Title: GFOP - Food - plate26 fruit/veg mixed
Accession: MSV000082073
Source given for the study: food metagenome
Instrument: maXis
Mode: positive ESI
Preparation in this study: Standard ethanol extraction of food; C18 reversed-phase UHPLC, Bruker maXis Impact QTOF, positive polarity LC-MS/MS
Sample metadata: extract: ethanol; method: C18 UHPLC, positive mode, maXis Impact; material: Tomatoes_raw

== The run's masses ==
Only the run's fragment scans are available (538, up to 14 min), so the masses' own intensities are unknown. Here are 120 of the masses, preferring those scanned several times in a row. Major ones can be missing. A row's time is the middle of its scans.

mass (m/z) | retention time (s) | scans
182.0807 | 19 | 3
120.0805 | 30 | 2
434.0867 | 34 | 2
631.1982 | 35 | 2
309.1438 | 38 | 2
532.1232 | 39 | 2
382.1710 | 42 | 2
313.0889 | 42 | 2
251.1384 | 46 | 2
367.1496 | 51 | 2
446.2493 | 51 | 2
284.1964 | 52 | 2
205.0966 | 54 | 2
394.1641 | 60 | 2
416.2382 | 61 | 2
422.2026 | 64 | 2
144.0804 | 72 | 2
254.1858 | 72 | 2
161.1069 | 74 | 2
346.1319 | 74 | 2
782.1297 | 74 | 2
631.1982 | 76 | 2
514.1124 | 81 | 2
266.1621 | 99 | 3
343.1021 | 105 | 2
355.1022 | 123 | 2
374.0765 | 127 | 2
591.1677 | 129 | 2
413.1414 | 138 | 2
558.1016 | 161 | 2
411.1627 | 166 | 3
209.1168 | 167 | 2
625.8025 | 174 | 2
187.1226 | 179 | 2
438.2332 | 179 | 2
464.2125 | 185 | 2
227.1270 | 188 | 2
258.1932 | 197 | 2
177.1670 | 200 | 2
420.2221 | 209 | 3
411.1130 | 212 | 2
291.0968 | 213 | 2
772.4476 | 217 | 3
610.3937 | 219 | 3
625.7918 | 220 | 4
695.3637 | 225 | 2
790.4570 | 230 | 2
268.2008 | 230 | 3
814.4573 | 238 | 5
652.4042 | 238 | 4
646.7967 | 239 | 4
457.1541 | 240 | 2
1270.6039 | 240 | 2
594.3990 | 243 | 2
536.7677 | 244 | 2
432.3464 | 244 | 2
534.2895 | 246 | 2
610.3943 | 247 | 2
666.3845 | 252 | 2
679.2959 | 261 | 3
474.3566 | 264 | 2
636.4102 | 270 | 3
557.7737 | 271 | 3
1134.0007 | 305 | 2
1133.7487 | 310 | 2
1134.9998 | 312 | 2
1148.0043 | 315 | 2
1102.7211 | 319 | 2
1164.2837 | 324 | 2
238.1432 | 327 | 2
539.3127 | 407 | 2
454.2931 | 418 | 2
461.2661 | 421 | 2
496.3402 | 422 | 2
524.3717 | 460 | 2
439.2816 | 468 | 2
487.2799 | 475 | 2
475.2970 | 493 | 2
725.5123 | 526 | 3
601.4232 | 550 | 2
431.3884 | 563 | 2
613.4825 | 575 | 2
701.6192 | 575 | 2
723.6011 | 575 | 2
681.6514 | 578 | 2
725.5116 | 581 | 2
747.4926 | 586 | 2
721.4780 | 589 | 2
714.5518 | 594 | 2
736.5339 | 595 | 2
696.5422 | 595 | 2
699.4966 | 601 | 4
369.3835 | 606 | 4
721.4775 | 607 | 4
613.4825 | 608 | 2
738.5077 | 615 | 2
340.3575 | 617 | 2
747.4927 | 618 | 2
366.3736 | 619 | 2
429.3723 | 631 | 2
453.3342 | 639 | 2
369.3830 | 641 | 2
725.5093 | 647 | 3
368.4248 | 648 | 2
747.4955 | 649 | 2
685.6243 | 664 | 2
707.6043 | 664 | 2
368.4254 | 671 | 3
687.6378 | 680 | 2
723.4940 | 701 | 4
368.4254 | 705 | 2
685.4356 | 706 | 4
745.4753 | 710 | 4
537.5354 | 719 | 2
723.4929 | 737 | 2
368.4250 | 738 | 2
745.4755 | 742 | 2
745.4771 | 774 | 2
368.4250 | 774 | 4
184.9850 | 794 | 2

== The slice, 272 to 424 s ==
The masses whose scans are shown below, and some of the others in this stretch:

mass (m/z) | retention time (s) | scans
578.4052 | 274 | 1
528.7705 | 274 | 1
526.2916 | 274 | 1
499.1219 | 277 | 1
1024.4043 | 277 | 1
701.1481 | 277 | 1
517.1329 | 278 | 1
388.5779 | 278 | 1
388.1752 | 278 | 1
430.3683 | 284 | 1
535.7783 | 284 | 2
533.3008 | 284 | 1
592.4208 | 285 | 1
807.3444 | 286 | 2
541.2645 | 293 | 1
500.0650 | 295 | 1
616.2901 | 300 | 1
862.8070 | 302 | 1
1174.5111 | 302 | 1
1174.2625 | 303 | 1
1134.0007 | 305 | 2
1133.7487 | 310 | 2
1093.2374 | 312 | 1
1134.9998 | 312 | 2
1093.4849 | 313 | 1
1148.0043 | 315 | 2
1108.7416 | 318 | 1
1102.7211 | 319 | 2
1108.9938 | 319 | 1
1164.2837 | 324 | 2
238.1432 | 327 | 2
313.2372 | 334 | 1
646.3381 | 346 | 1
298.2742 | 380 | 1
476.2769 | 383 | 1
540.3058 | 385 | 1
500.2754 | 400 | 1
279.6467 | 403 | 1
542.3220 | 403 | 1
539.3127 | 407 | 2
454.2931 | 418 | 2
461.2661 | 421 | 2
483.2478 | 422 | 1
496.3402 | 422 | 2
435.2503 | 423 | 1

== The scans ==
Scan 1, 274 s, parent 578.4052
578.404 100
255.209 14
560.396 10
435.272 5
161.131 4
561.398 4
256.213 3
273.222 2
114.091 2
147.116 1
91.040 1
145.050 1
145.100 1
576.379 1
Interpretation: [M+H]+ of C33H55NO7; probably CC1CCC2(NC1)OC1CC3C4CCC5CC(OC6OC(CO)C(O)C(O)C6O)CCC5(C)C4CCC3(C)C1C2C or a near isomer.
Peaks: m/z 114.091 C6H12NO+; m/z 145.050 C6H9O4+; m/z 145.100 C11H13+; m/z 147.116 C11H15+; m/z 255.209 C19H27+; m/z 273.222 C19H29O+; m/z 435.272 C25H39O6+; m/z 560.396 C33H54NO6+ (loss of H2O); m/z 578.404 precursor

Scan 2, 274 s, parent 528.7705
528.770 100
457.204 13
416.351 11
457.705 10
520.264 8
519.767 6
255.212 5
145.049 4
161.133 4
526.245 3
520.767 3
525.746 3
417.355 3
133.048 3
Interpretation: By mass alone: 161.133 C12H17+.

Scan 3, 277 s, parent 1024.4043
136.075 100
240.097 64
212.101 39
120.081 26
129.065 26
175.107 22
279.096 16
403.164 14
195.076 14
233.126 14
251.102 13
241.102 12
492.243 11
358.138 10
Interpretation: By mass alone: 120.081 C8H10N+.

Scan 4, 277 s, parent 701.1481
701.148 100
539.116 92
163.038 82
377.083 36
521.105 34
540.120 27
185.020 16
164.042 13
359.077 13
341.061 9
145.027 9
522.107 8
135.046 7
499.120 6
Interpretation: Tentatively 3,4,5-tricaffeoylquinic acid, O=C(C=Cc1ccc(O)c(O)c1)OC1CC(O)(C(=O)O)CC(OC(=O)C=Cc2ccc(O)c(O)c2)C1OC(=O)C=Cc1ccc(O)c(O)c1 (C34H30O15, [M+Na]+).
Candidates for C34H30O15 [M+Na]+, with the chance of each: 52% 3,4,5-tricaffeoylquinic acid, O=C(C=Cc1ccc(O)c(O)c1)OC1CC(O)(C(=O)O)CC(OC(=O)C=Cc2ccc(O)c(O)c2)C1OC(=O)C=Cc1ccc(O)c(O)c1; 11% 1,3,5-Tricaffeoylquinic acid, O=C(C=Cc1ccc(O)c(O)c1)OC1CC(OC(=O)C=Cc2ccc(O)c(O)c2)(C(=O)O)CC(OC(=O)C=Cc2ccc(O)c(O)c2)C1O; 5% O=C(C=Cc1ccc(O)c(O)c1)OC1CC(OC(=O)C=Cc2ccc(O)c(O)c2)(C(=O)O)CC(O)C1OC(=O)C=Cc1ccc(O)c(O)c1; 5% O=C(C=Cc1ccc(O)c(O)c1)OC1CCC(O)(C(=O)O)C(OC(=O)C=Cc2ccc(O)c(O)c2)C1OC(=O)C=Cc1ccc(O)c(O)c1; 27% not listed
Peaks: m/z 145.027 C7H6NaO2+; m/z 163.038 C9H7O3+; m/z 185.020 C9H6NaO3+; m/z 701.148 precursor

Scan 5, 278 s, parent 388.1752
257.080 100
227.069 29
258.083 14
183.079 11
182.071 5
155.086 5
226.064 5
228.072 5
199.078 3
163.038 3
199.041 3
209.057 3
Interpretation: C21H26NO6+; most likely C21H22O6 as [M+NH4]+. No structure assigned.
Peaks: m/z 155.086 C12H11+; m/z 183.079 C13H11O+; m/z 227.069 C14H11O3+; m/z 257.080 C15H13O4+

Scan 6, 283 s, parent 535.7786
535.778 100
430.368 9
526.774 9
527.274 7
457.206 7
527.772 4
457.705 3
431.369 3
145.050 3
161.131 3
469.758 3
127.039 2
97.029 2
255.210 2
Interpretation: By mass alone: 97.029 C5H5O2+.

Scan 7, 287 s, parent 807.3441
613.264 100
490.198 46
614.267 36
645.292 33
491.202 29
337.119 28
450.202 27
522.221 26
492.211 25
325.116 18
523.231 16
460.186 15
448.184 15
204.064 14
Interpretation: [M+H]+ of C41H50N4O13; a weak lead is C=CC1=C(C)C(Cc2[nH]c(C3c4[nH]c(Cc5[nH]c(C=O)c(C)c5CCOC5OC(CO)C(O)C(O)C5O)c(C)c4C(=O)C3C(=O)OC)c(CCC(=O)O)c2C)NC1=O or something close to it. Likely class: Tetrapyrroles and derivatives.
Peaks: m/z 204.064 C11H10NO3+; m/z 325.116 C18H17N2O4+; m/z 460.186 C26H26N3O5+; m/z 492.211 C27H30N3O6+; m/z 645.292 C35H41N4O8+

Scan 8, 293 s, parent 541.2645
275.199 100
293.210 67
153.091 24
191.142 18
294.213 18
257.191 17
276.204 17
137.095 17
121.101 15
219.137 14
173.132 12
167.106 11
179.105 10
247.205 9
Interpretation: C27H41O11+; most likely C27H40O11 as [M+H]+. No structure assigned.
Peaks: m/z 121.101 C9H13+; m/z 137.095 C9H13O+; m/z 153.091 C9H13O2+; m/z 167.106 C10H15O2+; m/z 173.132 C13H17+; m/z 179.105 C11H15O2+; m/z 191.142 C13H19O+; m/z 219.137 C14H19O2+; m/z 247.205 C17H27O+; m/z 257.191 C18H25O+; m/z 275.199 C18H27O2+; m/z 293.210 C18H29O3+

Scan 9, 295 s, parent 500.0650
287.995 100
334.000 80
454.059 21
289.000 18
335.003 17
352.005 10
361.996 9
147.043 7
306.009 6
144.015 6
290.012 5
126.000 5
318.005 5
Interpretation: Best ion formula, uncertain: C23H18NO10S+.
Peaks: m/z 126.000 C5H4NOS+; m/z 147.043 C9H7O2+; m/z 306.009 C13H8NO6S+; m/z 361.996 C15H8NO8S+; m/z 454.059 C22H16NO8S+ (loss of CH2O2)

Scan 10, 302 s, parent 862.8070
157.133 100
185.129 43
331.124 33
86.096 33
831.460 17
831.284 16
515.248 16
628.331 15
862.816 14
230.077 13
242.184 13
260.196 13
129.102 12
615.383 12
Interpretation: By mass alone: 86.096 C5H12N+.

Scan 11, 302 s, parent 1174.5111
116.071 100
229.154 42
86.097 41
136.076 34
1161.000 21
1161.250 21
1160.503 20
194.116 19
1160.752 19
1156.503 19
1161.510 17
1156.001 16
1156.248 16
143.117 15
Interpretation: Mass differences fit H2O to 1156.503. By mass alone: 116.071 C5H10NO2+, 86.097 C5H12N+.

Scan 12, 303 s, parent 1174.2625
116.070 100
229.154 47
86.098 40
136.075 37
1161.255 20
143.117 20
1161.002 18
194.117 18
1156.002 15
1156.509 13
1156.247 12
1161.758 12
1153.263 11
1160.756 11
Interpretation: Mass differences fit H2O to 1156.247. By mass alone: 116.070 C5H10NO2+, 86.098 C5H12N+.

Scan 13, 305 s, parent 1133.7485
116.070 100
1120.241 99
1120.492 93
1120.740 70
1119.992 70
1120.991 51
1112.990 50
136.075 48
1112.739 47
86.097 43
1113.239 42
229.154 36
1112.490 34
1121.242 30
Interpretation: By mass alone: 116.070 C5H10NO2+, 86.097 C5H12N+.

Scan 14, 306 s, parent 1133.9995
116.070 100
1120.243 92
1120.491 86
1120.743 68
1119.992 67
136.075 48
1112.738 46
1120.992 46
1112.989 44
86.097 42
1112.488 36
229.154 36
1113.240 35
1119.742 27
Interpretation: By mass alone: 116.070 C5H10NO2+, 86.097 C5H12N+.

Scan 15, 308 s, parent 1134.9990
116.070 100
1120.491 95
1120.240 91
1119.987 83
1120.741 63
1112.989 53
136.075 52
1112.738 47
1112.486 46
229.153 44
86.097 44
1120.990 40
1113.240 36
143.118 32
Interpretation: By mass alone: 116.070 C5H10NO2+, 86.097 C5H12N+.

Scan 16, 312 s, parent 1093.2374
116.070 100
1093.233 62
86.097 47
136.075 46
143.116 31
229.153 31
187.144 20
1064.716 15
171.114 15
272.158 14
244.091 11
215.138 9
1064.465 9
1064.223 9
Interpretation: By mass alone: 116.070 C5H10NO2+, 86.097 C5H12N+.

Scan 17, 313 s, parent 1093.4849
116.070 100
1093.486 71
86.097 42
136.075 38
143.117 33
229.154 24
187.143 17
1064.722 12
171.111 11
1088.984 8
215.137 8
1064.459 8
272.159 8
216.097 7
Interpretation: By mass alone: 116.070 C5H10NO2+, 86.097 C5H12N+.

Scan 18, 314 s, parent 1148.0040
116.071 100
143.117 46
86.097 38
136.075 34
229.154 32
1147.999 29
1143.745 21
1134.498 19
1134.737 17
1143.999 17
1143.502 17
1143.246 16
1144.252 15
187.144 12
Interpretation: By mass alone: 116.071 C5H10NO2+, 86.097 C5H12N+.

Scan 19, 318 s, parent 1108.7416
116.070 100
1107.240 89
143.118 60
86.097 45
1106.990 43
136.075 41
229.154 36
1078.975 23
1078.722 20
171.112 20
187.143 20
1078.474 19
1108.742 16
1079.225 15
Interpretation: By mass alone: 116.070 C5H10NO2+, 86.097 C5H12N+.

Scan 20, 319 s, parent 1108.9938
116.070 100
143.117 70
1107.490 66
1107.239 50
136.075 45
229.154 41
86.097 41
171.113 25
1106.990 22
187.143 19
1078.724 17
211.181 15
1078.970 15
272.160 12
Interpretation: By mass alone: 116.070 C5H10NO2+, 86.097 C5H12N+.

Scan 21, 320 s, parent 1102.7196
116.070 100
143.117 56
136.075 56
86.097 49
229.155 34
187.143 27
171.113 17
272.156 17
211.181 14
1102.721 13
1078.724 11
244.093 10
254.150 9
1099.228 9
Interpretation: By mass alone: 116.070 C5H10NO2+, 86.097 C5H12N+.

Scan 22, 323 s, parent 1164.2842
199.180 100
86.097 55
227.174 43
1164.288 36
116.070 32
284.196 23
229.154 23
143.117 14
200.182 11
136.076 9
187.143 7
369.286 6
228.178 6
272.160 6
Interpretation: By mass alone: 116.070 C5H10NO2+, 86.097 C5H12N+.

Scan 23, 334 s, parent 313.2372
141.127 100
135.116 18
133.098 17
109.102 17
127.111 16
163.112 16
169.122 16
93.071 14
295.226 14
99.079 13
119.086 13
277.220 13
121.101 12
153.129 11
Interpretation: Best ion formula, uncertain: C18H33O4+. The call may need more than this one scan.
Peaks: m/z 93.071 C7H9+; m/z 99.079 C6H11O+; m/z 109.102 C8H13+; m/z 119.086 C9H11+; m/z 121.101 C9H13+; m/z 127.111 C8H15O+; m/z 135.116 C10H15+; m/z 141.127 C9H17O+; m/z 163.112 C11H15O+; m/z 169.122 C10H17O2+; m/z 295.226 C18H31O3+ (loss of H2O)

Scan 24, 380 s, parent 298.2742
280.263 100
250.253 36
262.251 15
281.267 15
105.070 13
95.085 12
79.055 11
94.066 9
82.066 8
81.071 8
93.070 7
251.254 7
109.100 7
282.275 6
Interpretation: C18H36NO2+; most likely C18H35NO2 as [M+H]+. No structure assigned.
Peaks: m/z 79.055 C6H7+; m/z 81.071 C6H9+; m/z 82.066 C5H8N+; m/z 93.070 C7H9+; m/z 94.066 C6H8N+; m/z 95.085 C7H11+; m/z 105.070 C8H9+; m/z 109.100 C8H13+; m/z 250.253 C17H32N+ (loss of CH4O2); m/z 262.251 C18H32N+ (loss of 2 H2O); m/z 280.263 C18H34NO+ (loss of H2O)

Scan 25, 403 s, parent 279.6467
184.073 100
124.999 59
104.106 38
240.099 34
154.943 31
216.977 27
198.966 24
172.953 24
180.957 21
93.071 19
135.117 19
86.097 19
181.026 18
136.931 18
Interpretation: No annotation.

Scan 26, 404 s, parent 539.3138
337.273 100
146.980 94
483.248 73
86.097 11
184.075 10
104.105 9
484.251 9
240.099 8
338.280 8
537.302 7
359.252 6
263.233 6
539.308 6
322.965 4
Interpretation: Candidate ion formulas, none certain: C28H47N2O6S+ 0.12. Mass differences fit C4H8 to 483.248. By mass alone: 86.097 C5H12N+.

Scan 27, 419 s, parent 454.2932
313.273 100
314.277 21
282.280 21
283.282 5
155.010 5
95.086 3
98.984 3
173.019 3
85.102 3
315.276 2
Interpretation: Lipid: LPE 16:0 (C21H44NO7P, [M+H]+).
Peaks: m/z 155.010 C3H8O5P+; m/z 282.280 C18H36NO+; m/z 313.273 C19H37O3+

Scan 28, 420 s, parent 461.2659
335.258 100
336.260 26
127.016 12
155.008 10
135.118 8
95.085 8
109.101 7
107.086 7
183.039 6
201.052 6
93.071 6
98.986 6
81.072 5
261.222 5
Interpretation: C23H42O7P+; most likely C23H41O7P as [M+H]+. No structure assigned.
Candidates for C23H41O7P [M+H]+, with the chance of each: 44% CCC=CCC=CCC=CCCCCCCCC(=O)OCC(O)COP(=O)(O)OCC; 4% CCC=CCC=CCC=CCCCCCCCC(=O)OC(CO)COP(=O)(O)OCC (in silico); 52% not listed
Peaks: m/z 95.085 C7H11+; m/z 107.086 C8H11+; m/z 109.101 C8H13+; m/z 127.016 C2H8O4P+; m/z 135.118 C10H15+; m/z 201.052 C5H14O6P+; m/z 261.222 C18H29O+; m/z 335.258 C21H35O3+

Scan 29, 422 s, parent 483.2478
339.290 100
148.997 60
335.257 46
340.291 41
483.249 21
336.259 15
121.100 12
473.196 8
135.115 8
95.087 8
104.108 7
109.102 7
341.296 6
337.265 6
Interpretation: Appears at about the same time as scan 28, and together they fit one molecule, C23H41O7P, as [M+H]+ there and [M+Na]+ here. [M+Na]+ of C23H41O7P; a weak lead is CCC=CCC=CCC=CCCCCCCCC(=O)OCC(O)COP(=O)(O)OCC or something close to it. A better scan would help confirm this.
Candidates for C23H41O7P [M+Na]+, with the chance of each: 35% CCC=CCC=CCC=CCCCCCCCC(=O)OCC(O)COP(=O)(O)OCC; 65% not listed
Peaks: m/z 121.100 C9H13+; m/z 148.997 C2H7NaO4P+; m/z 339.290 C21H39O3+; m/z 483.249 precursor

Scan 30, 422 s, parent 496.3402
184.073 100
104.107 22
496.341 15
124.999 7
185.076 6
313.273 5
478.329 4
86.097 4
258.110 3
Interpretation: [M+H]+ of LPC 16:0, C24H50NO7P (rule-based lipid annotation). Branching and the place of the chain on the backbone are not determined.
Peaks: m/z 104.107 C5H14NO+; m/z 124.999 C2H6O4P+; m/z 184.073 C5H15NO4P+; m/z 313.273 C19H37O3+; m/z 478.329 C24H49NO6P+ (loss of H2O); m/z 496.341 precursor

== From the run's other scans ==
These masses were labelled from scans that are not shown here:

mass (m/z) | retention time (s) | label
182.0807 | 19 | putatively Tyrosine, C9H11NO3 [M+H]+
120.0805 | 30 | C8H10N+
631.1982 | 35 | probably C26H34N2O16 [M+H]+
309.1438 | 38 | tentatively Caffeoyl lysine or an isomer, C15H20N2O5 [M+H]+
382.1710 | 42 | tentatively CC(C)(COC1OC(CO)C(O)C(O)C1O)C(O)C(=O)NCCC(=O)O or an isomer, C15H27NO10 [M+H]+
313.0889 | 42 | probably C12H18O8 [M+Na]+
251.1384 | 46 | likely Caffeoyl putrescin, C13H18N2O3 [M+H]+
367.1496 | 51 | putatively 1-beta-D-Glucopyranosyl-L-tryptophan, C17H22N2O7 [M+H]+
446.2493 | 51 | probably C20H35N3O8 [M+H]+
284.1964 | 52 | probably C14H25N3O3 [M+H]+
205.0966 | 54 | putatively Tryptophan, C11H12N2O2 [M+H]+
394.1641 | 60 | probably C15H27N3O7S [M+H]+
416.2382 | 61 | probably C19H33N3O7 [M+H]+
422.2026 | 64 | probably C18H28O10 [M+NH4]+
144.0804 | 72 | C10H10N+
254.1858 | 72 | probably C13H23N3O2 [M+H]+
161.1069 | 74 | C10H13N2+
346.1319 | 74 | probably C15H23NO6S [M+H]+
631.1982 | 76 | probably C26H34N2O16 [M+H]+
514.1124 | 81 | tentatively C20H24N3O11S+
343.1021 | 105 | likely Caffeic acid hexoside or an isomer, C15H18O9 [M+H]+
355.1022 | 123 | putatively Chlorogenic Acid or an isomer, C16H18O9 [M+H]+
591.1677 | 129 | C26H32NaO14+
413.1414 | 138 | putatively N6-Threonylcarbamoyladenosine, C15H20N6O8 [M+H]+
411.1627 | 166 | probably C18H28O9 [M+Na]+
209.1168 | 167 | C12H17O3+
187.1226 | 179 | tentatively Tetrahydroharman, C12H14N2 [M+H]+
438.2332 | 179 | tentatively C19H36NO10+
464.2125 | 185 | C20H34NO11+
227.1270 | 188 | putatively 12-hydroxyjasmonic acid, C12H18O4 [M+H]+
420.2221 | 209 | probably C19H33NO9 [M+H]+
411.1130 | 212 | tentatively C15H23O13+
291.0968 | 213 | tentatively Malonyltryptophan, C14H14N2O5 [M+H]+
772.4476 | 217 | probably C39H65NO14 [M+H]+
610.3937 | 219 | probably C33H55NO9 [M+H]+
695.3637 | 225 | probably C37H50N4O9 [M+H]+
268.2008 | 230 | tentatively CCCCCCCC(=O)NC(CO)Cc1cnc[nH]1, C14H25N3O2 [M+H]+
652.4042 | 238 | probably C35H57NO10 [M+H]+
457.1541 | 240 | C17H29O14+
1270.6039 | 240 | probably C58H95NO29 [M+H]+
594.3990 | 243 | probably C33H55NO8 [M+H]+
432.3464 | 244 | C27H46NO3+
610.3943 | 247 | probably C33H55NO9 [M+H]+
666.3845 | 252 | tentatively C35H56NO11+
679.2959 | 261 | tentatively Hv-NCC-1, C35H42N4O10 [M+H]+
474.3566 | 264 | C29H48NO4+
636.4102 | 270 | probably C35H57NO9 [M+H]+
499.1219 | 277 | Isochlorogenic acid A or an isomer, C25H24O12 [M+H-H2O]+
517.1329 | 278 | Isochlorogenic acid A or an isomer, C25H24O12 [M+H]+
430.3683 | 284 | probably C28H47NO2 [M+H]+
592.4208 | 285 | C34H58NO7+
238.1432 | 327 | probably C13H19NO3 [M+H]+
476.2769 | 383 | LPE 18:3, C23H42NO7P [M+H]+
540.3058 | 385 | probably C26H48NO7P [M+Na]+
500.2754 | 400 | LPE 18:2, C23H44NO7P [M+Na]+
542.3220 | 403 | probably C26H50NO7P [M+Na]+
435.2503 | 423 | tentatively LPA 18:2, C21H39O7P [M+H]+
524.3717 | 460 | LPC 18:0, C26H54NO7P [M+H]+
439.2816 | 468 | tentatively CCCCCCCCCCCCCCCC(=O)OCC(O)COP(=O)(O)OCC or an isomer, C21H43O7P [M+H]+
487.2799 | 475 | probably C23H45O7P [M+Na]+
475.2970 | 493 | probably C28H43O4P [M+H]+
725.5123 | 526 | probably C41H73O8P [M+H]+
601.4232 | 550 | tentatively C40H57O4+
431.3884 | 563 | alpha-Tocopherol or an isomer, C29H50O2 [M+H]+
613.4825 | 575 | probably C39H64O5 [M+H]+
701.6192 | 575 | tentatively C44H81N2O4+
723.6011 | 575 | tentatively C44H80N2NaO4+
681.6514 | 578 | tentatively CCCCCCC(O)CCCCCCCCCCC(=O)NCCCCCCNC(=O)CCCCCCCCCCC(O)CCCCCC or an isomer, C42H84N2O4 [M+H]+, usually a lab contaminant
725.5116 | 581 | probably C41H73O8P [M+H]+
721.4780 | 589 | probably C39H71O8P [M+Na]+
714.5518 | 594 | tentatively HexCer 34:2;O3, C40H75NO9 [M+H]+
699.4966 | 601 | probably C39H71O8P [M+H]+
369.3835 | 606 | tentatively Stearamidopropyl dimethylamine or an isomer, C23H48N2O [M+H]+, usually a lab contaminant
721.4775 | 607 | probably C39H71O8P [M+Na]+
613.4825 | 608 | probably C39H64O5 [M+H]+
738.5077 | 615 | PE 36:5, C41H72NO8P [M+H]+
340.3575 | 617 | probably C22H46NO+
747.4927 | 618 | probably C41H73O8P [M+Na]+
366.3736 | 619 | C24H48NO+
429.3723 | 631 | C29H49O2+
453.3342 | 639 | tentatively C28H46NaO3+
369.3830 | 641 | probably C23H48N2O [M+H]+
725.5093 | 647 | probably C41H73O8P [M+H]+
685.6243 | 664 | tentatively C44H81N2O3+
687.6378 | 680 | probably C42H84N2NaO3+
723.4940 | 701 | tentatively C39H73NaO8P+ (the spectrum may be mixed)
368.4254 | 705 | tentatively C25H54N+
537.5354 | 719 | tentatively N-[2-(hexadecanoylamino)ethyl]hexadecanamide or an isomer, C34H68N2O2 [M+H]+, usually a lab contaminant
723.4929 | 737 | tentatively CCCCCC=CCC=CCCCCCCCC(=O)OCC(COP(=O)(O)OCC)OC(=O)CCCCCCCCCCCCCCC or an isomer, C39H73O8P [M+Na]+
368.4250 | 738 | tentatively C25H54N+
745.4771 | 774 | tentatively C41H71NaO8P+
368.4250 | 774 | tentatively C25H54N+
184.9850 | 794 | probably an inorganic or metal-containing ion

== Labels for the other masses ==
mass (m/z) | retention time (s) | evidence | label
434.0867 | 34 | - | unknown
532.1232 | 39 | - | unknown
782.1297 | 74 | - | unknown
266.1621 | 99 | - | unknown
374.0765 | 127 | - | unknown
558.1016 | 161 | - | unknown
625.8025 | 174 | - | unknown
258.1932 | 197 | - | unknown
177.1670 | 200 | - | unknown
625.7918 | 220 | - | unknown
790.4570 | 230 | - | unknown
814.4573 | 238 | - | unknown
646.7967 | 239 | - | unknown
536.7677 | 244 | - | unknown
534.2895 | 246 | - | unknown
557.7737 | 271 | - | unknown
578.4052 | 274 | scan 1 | likely CC1CCC2(NC1)OC1CC3C4CCC5CC(OC6OC(CO)C(O)C(O)C6O)CCC5(C)C4CCC3(C)C1C2C or an isomer, C33H55NO7 [M+H]+
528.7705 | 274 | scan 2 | unknown
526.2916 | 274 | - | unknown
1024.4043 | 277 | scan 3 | unknown
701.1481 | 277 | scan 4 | tentatively 3,4,5-tricaffeoylquinic acid, C34H30O15 [M+Na]+
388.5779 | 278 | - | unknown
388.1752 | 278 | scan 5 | probably C21H22O6 [M+NH4]+
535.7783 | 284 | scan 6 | unknown
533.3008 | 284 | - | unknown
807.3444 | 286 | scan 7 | tentatively C=CC1=C(C)C(Cc2[nH]c(C3c4[nH]c(Cc5[nH]c(C=O)c(C)c5CCOC5OC(CO)C(O)C(O)C5O)c(C)c4C(=O)C3C(=O)OC)c(CCC(=O)O)c2C)NC1=O or an isomer, C41H50N4O13 [M+H]+
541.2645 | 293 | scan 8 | probably C27H40O11 [M+H]+
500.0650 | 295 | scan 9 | tentatively C23H18NO10S+
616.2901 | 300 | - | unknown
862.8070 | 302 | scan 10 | unknown
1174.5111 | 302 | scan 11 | unknown
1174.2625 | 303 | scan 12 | unknown
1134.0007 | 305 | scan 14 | unknown
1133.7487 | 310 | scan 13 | unknown
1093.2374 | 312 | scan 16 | unknown
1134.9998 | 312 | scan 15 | unknown
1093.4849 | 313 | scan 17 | unknown
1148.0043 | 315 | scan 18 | unknown
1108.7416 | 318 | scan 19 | unknown
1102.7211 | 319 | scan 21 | unknown
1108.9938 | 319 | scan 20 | unknown
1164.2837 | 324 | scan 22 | unknown
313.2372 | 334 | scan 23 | tentatively C18H33O4+
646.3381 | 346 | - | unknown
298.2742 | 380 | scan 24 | probably C18H35NO2 [M+H]+
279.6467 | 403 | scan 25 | unknown
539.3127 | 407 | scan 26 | unknown
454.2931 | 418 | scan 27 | LPE 16:0, C21H44NO7P [M+H]+
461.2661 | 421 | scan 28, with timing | probably [M+H]+ of the molecule that gives 483.2478 (tentatively CCC=CCC=CCC=CCCCCCCCC(=O)OCC(O)COP(=O)(O)OCC or an isomer)
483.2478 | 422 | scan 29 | tentatively CCC=CCC=CCC=CCCCCCCCC(=O)OCC(O)COP(=O)(O)OCC or an isomer, C23H41O7P [M+Na]+
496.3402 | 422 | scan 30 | LPC 16:0, C24H50NO7P [M+H]+
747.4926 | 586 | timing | probably [M+Na]+ of the molecule that gives 725.5116 (C41H73O8P)
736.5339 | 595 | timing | probably [M+Na]+ of the molecule that gives 714.5518 (tentatively HexCer 34:2;O3)
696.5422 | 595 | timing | probably [M+H-H2O]+ of the molecule that gives 714.5518 (tentatively HexCer 34:2;O3)
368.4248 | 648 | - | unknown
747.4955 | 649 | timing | probably [M+Na]+ of the molecule that gives 725.5093 (C41H73O8P)
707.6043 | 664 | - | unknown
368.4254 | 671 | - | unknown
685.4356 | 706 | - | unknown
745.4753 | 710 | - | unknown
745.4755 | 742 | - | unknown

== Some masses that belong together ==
- At 422 s, 2 masses probably come from one molecule, tentatively CCC=CCC=CCC=CCCCCCCCC(=O)OCC(O)COP(=O)(O)OCC or an isomer (C23H41O7P): 483.2478 [M+Na]+ and 461.2661 [M+H]+.
- At 581 s, 2 masses probably come from one molecule, C41H73O8P: 725.5116 [M+H]+ and 747.4926 [M+Na]+.
- At 594 s, 3 masses probably come from one molecule, tentatively HexCer 34:2;O3 (C40H75NO9): 714.5518 [M+H]+, 736.5339 [M+Na]+ and 696.5422 [M+H-H2O]+.
- At 647 s, 2 masses probably come from one molecule, C41H73O8P: 725.5093 [M+H]+ and 747.4955 [M+Na]+.